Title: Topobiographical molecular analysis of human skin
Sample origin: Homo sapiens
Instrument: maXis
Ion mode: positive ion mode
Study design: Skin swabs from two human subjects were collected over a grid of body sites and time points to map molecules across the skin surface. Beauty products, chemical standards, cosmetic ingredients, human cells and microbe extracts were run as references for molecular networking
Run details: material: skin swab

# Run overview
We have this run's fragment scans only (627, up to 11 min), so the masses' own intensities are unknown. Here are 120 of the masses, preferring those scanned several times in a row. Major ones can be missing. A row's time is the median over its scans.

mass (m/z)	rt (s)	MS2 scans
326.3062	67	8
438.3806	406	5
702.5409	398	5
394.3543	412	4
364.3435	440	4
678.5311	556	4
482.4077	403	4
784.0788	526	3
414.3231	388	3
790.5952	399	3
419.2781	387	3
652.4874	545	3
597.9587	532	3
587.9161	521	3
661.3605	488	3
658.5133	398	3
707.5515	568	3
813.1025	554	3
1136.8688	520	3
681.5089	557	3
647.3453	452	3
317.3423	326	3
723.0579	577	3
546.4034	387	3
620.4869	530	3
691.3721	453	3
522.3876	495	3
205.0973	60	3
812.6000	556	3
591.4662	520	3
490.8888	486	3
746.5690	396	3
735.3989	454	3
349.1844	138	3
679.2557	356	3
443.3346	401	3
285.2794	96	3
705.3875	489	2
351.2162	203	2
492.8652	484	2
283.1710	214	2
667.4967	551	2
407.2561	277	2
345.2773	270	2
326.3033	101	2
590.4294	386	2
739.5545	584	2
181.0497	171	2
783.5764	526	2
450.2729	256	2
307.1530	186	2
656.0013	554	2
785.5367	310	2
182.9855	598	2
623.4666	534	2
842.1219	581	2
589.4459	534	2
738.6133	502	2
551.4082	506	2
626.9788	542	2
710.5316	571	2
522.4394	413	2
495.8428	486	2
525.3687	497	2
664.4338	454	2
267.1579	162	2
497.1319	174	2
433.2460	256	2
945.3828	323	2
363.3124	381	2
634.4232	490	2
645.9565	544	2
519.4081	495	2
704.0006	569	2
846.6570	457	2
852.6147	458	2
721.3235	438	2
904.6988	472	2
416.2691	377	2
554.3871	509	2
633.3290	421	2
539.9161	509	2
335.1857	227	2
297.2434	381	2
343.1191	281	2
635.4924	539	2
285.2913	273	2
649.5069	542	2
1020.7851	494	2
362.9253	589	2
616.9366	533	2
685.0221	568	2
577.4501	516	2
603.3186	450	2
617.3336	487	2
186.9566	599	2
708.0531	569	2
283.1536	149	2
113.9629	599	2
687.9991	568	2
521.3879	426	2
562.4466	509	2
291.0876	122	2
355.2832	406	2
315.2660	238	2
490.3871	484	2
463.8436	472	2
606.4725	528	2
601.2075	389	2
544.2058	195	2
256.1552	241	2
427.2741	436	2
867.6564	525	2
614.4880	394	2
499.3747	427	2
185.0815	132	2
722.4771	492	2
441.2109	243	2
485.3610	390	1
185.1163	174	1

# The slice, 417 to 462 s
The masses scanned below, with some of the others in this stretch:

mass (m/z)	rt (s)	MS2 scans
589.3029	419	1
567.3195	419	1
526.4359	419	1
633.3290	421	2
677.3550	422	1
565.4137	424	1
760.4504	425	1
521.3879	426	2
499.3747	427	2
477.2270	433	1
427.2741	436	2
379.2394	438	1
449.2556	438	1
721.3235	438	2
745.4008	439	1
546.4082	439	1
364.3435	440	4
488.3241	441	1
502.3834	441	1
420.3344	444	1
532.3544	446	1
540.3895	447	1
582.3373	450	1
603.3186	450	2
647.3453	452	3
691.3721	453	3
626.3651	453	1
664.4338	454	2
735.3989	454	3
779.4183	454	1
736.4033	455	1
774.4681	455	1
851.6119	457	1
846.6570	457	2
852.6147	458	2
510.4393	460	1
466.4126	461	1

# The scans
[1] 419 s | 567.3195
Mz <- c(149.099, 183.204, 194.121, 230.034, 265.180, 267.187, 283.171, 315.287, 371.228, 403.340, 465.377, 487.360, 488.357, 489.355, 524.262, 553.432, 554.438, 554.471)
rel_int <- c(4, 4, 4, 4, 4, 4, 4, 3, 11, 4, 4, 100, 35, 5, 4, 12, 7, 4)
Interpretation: Tentatively CCCCCCCCCCCCCOCCOCCOCCOCCOCCOCCOS(=O)(=O)O or a related isomer (C25H52O10S, [M+Na]+). (p = 0.60).
Annotated peaks:
- 371.228 = C16H35O9+ (C9H17NaOS lost)
- 487.360 = C25H52NaO7+ (SO3 lost)

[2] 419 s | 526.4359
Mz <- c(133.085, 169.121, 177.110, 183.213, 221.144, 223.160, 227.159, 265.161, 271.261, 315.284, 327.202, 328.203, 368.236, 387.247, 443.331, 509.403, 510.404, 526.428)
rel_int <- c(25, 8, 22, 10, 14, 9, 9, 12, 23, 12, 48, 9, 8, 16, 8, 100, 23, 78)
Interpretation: Likely formula C27H56O8 ([M+NH4]+, ion C27H60NO8+). This scan alone may not settle the call. (p = 0.81).
Annotated peaks:
- 169.121 = C10H17O2+
- 265.161 = C12H25O6+
- 271.261 = C17H35O2+
- 327.202 = C14H31O8+ (C13H29N lost)
- 509.403 = C27H57O8+ (NH3 lost)
- 526.428 = C27H60NO8+ (precursor)
Possible structures for C27H56O8 [M+NH4]+ (probability):
- CC(C)CCCCCCCCCCOCCOCCOCCOCCOCCOCCOCCO: 0.13
- CCCCCCCCCCCCCOCCOCCOCCOCCOCCOCCOCCO: 0.10
- not listed: 0.77

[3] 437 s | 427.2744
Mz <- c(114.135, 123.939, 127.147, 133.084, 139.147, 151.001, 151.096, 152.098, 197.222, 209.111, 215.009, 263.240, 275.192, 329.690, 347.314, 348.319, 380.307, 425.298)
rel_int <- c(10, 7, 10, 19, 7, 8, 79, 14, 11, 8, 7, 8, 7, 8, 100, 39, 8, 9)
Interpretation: [M+H]+ of C20H42O7S; probably 2-[2-(2-tetradecoxyethoxy)ethoxy]ethyl hydrogen sulfate, CCCCCCCCCCCCCCOCCOCCOCCOS(=O)(=O)O or a near isomer. (p = 0.71).
Annotated peaks:
- 127.147 = C9H19+
- 133.084 = C6H13O3+
- 139.147 = C10H19+
- 151.096 = C6H15O4+
- 347.314 = C20H43O4+ (SO3 lost)

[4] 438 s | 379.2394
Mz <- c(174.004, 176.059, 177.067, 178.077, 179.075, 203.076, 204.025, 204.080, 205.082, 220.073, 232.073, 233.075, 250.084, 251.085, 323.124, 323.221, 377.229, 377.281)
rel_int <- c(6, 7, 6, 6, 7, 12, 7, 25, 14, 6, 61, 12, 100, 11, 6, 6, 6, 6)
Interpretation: [M+NH4]+ of C24H27NO2; best candidate, uncertain: Octocrylene, CCCCC(CC)COC(=O)C(C#N)=C(c1ccccc1)c1ccccc1. (p = 0.53).
Annotated peaks:
- 177.067 = C9H9N2O2+
- 204.080 = C15H10N+ (C9H21NO2 lost)
- 220.073 = C15H10NO+ (C9H21NO lost)
- 250.084 = C16H12NO2+ (C8H19N lost)
Possible structures for C24H27NO2 [M+NH4]+ (probability):
- Octocrylene, CCCCC(CC)COC(=O)C(C#N)=C(c1ccccc1)c1ccccc1: 0.53
- not listed: 0.47

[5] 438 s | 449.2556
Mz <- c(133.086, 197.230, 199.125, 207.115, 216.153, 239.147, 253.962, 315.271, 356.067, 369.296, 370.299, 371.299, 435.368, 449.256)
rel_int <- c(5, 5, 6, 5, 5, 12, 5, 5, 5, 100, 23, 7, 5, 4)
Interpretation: Appears at about the same time as scan 3, and together they fit one molecule, C20H42O7S, as [M+H]+ there and [M+Na]+ here. [M+Na]+ of C20H42O7S; probably 2-[2-(2-tetradecoxyethoxy)ethoxy]ethyl hydrogen sulfate, CCCCCCCCCCCCCCOCCOCCOCCOS(=O)(=O)O or a near isomer. (p = 0.77).
Annotated peaks:
- 133.086 = C6H13O3+
- 369.296 = C20H42NaO4+ (SO3 lost)
- 449.256 = C20H42NaO7S+ (precursor)

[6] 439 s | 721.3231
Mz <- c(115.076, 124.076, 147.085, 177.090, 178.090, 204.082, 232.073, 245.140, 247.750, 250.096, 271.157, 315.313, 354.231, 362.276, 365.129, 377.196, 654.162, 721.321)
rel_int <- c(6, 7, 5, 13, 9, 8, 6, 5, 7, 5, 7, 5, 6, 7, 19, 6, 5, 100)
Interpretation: Likely formula C38H50O12 ([M+Na]+, ion C38H50NaO12+). This scan alone may not settle the call. (p = 0.73).
Annotated peaks:
- 115.076 = C6H11O2+
- 177.090 = C11H13O2+
- 721.321 = C38H50NaO12+ (precursor)

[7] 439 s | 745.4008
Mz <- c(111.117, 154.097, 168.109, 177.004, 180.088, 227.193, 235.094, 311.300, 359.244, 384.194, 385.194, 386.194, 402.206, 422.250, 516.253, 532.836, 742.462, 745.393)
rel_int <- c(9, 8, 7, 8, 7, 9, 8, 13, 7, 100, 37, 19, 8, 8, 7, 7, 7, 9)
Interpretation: Comes out with scan 4, and the two masses fit one molecule, C24H27NO2, as [M+NH4]+ there and [2M+Na]+ here. The ion is then C48H54N2NaO4+.
Annotated peaks:
- 111.117 = C8H15+
- 745.393 = C48H54N2NaO4+ (precursor)

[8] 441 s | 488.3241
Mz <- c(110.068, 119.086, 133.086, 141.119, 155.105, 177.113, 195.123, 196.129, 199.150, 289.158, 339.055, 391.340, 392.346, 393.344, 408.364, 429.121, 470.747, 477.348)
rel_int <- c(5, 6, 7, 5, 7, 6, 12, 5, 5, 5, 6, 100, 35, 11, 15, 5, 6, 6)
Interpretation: Tentatively CCCCCCCCCCCCCCOCCOCCOCCOCCOS(=O)(=O)O or a related isomer (C22H46O8S, [M+NH4]+). This scan alone may not settle the call. (p = 0.56).
Annotated peaks:
- 119.086 = C9H11+
- 133.086 = C6H13O3+
- 155.105 = C9H15O2+
- 177.113 = C8H17O4+
- 195.123 = C8H19O5+
- 199.150 = C12H23S+
- 391.340 = C22H47O5+ (H3NO3S lost)

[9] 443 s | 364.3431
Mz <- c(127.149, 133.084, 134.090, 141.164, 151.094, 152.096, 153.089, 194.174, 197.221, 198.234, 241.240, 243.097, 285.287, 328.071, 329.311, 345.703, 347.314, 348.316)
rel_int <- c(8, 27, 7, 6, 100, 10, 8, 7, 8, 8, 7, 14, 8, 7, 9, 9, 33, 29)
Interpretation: Tentatively 2-[2-(2-tetradecoxyethoxy)ethoxy]ethanol, CCCCCCCCCCCCCCOCCOCCOCCO or a related isomer (C20H42O4, [M+NH4]+). This scan alone may not settle the call. (p = 0.66).
Annotated peaks:
- 141.164 = C10H21+
- 151.094 = C6H15O4+
- 347.314 = C20H43O4+ (NH3 lost)

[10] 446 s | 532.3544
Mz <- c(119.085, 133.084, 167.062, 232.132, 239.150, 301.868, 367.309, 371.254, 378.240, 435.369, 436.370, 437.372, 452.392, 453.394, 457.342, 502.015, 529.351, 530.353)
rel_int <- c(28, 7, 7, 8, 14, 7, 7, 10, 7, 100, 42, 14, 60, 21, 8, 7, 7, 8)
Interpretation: Ion formula probably C24H54NO9S+. This scan alone may not settle the call.

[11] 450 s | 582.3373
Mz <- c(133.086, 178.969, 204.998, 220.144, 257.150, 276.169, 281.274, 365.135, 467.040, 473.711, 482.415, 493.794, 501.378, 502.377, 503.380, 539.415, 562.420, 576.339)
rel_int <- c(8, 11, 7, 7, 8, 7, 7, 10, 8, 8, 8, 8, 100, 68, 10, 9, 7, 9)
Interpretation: Ion formula probably C26H54NaO10S+. What was isolated is the M+1 isotope of that ion. (p = 0.69)

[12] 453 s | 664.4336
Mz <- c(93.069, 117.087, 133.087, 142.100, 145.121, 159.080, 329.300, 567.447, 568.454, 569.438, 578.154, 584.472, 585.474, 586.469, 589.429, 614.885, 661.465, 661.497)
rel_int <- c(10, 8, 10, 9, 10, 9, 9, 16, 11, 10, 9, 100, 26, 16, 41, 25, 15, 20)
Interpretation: Ion formula probably C30H66NO12S+. This ion alone may not settle the call.

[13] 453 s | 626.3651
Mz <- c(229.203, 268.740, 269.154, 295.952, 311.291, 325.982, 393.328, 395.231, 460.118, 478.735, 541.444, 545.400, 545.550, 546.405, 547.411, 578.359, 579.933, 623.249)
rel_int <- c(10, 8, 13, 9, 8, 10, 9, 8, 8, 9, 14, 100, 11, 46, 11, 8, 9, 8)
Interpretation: Ion formula probably C28H58NaO11S+. What was isolated is the M+1 isotope of that ion. (p = 0.63)

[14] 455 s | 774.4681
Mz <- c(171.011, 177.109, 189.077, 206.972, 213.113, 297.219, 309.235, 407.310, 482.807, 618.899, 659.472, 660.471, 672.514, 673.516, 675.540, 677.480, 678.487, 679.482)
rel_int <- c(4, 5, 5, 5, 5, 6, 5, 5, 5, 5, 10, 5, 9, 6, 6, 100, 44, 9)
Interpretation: Tentatively the lipid PA 40:10;O (C43H65O9P, [M+NH4]+). (p = 0.53).
Annotated peaks:
- 213.113 = C11H17O4+
- 407.310 = C25H43O4+
- 660.471 = C39H67NO5P+ (C4H2O4 lost)
- 677.480 = C43H65O6+ (H4NO3P lost)

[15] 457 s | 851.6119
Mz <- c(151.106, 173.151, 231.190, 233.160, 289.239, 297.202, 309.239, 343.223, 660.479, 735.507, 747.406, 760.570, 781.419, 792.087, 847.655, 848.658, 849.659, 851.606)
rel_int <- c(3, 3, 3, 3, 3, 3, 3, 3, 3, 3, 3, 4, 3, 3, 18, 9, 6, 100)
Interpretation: Ion formula probably C43H88NaO14+. This ion alone may not settle the call.

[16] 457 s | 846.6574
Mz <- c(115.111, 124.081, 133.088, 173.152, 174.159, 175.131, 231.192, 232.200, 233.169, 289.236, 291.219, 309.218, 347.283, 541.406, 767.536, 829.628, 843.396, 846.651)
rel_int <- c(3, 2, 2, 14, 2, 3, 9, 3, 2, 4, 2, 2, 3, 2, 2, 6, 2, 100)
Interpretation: Ion formula probably C43H92NO14+. This scan alone may not settle the call. (p = 0.62).
Annotated peaks:
- 115.111 = C7H15O+
- 173.152 = C10H21O2+
- 175.131 = C9H19O3+
- 231.192 = C13H27O3+
- 289.236 = C16H33O4+
- 309.218 = C22H29O+
- 829.628 = C43H89O14+ (NH3 lost)
- 846.651 = C43H92NO14+ (precursor)

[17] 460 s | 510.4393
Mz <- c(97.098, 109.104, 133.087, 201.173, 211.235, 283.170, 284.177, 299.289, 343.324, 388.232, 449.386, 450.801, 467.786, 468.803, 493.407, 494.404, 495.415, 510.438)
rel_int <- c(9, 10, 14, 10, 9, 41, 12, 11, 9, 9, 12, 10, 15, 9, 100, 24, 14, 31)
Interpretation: Ion formula probably C27H60NO7+. This scan alone may not settle the call. (p = 0.90).
Annotated peaks:
- 449.386 = C25H53O6+ (C2H7NO lost)
- 493.407 = C27H57O7+ (NH3 lost)
- 494.404 = C26H56NO7+ (CH4 lost)
- 510.438 = C27H60NO7+ (precursor)

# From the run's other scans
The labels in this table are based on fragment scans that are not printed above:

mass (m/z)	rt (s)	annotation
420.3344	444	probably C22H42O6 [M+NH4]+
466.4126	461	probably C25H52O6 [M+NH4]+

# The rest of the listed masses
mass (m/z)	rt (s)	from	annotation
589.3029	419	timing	probably [M+2Na-H]+ of the molecule that gives 567.3195 (tentatively CCCCCCCCCCCCCOCCOCCOCCOCCOCCOCCOS(=O)(=O)O or an isomer), usually a lab contaminant
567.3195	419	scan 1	tentatively CCCCCCCCCCCCCOCCOCCOCCOCCOCCOCCOS(=O)(=O)O or an isomer, C25H52O10S [M+Na]+, usually a lab contaminant
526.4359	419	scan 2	probably C27H56O8 [M+NH4]+
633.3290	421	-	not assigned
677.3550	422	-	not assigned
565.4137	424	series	likely an ethoxylated polymer, in a series 44.026 Da apart in neutral mass
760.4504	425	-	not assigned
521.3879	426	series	likely an ethoxylated polymer, in a series 44.026 Da apart in neutral mass
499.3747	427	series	likely an ethoxylated polymer, in a series 44.026 Da apart in neutral mass
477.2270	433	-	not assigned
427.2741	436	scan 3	likely 2-[2-(2-tetradecoxyethoxy)ethoxy]ethyl hydrogen sulfate or an isomer, C20H42O7S [M+H]+, usually a lab contaminant
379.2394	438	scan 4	tentatively Octocrylene, C24H27NO2 [M+NH4]+, usually a lab contaminant
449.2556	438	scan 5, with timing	probably [M+Na]+ of the molecule that gives 427.2741 (C20H42O7S), usually a lab contaminant
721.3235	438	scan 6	probably C38H50O12 [M+Na]+
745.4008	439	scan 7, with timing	probably [2M+Na]+ of the molecule that gives 379.2394 (tentatively Octocrylene), usually a lab contaminant
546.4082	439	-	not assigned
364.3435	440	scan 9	tentatively 2-[2-(2-tetradecoxyethoxy)ethoxy]ethanol or an isomer, C20H42O4 [M+NH4]+, usually a lab contaminant
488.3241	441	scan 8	tentatively CCCCCCCCCCCCCCOCCOCCOCCOCCOS(=O)(=O)O or an isomer, C22H46O8S [M+NH4]+, usually a lab contaminant
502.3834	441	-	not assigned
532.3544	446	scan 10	tentatively C24H54NO9S+
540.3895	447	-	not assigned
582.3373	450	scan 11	perhaps an isotope peak of C26H54NaO10S+
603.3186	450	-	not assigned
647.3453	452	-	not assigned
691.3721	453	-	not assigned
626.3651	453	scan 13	perhaps an isotope peak of C28H58NaO11S+
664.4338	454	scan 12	tentatively C30H66NO12S+
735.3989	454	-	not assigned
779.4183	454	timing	probably [M+Na]+ of the molecule that gives 774.4681 (tentatively PA 40:10;O)
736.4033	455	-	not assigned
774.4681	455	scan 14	tentatively PA 40:10;O, C43H65O9P [M+NH4]+
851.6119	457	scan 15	tentatively C43H88NaO14+
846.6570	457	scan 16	tentatively C43H92NO14+
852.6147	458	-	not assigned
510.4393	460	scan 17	tentatively C27H60NO7+

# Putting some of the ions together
- At 419 s, 2 masses probably come from one molecule, tentatively CCCCCCCCCCCCCOCCOCCOCCOCCOCCOCCOS(=O)(=O)O or an isomer (C25H52O10S), usually a lab contaminant: 567.3195 [M+Na]+ and 589.3029 [M+2Na-H]+.
- At 436 s, 2 masses probably come from one molecule, likely 2-[2-(2-tetradecoxyethoxy)ethoxy]ethyl hydrogen sulfate or an isomer (C20H42O7S), usually a lab contaminant: 427.2741 [M+H]+ and 449.2556 [M+Na]+.
- At 438 s, 2 masses probably come from one molecule, tentatively Octocrylene (C24H27NO2), usually a lab contaminant: 379.2394 [M+NH4]+ and 745.4008 [2M+Na]+.
- At 455 s, 2 masses probably come from one molecule, tentatively PA 40:10;O (C43H65O9P): 774.4681 [M+NH4]+ and 779.4183 [M+Na]+.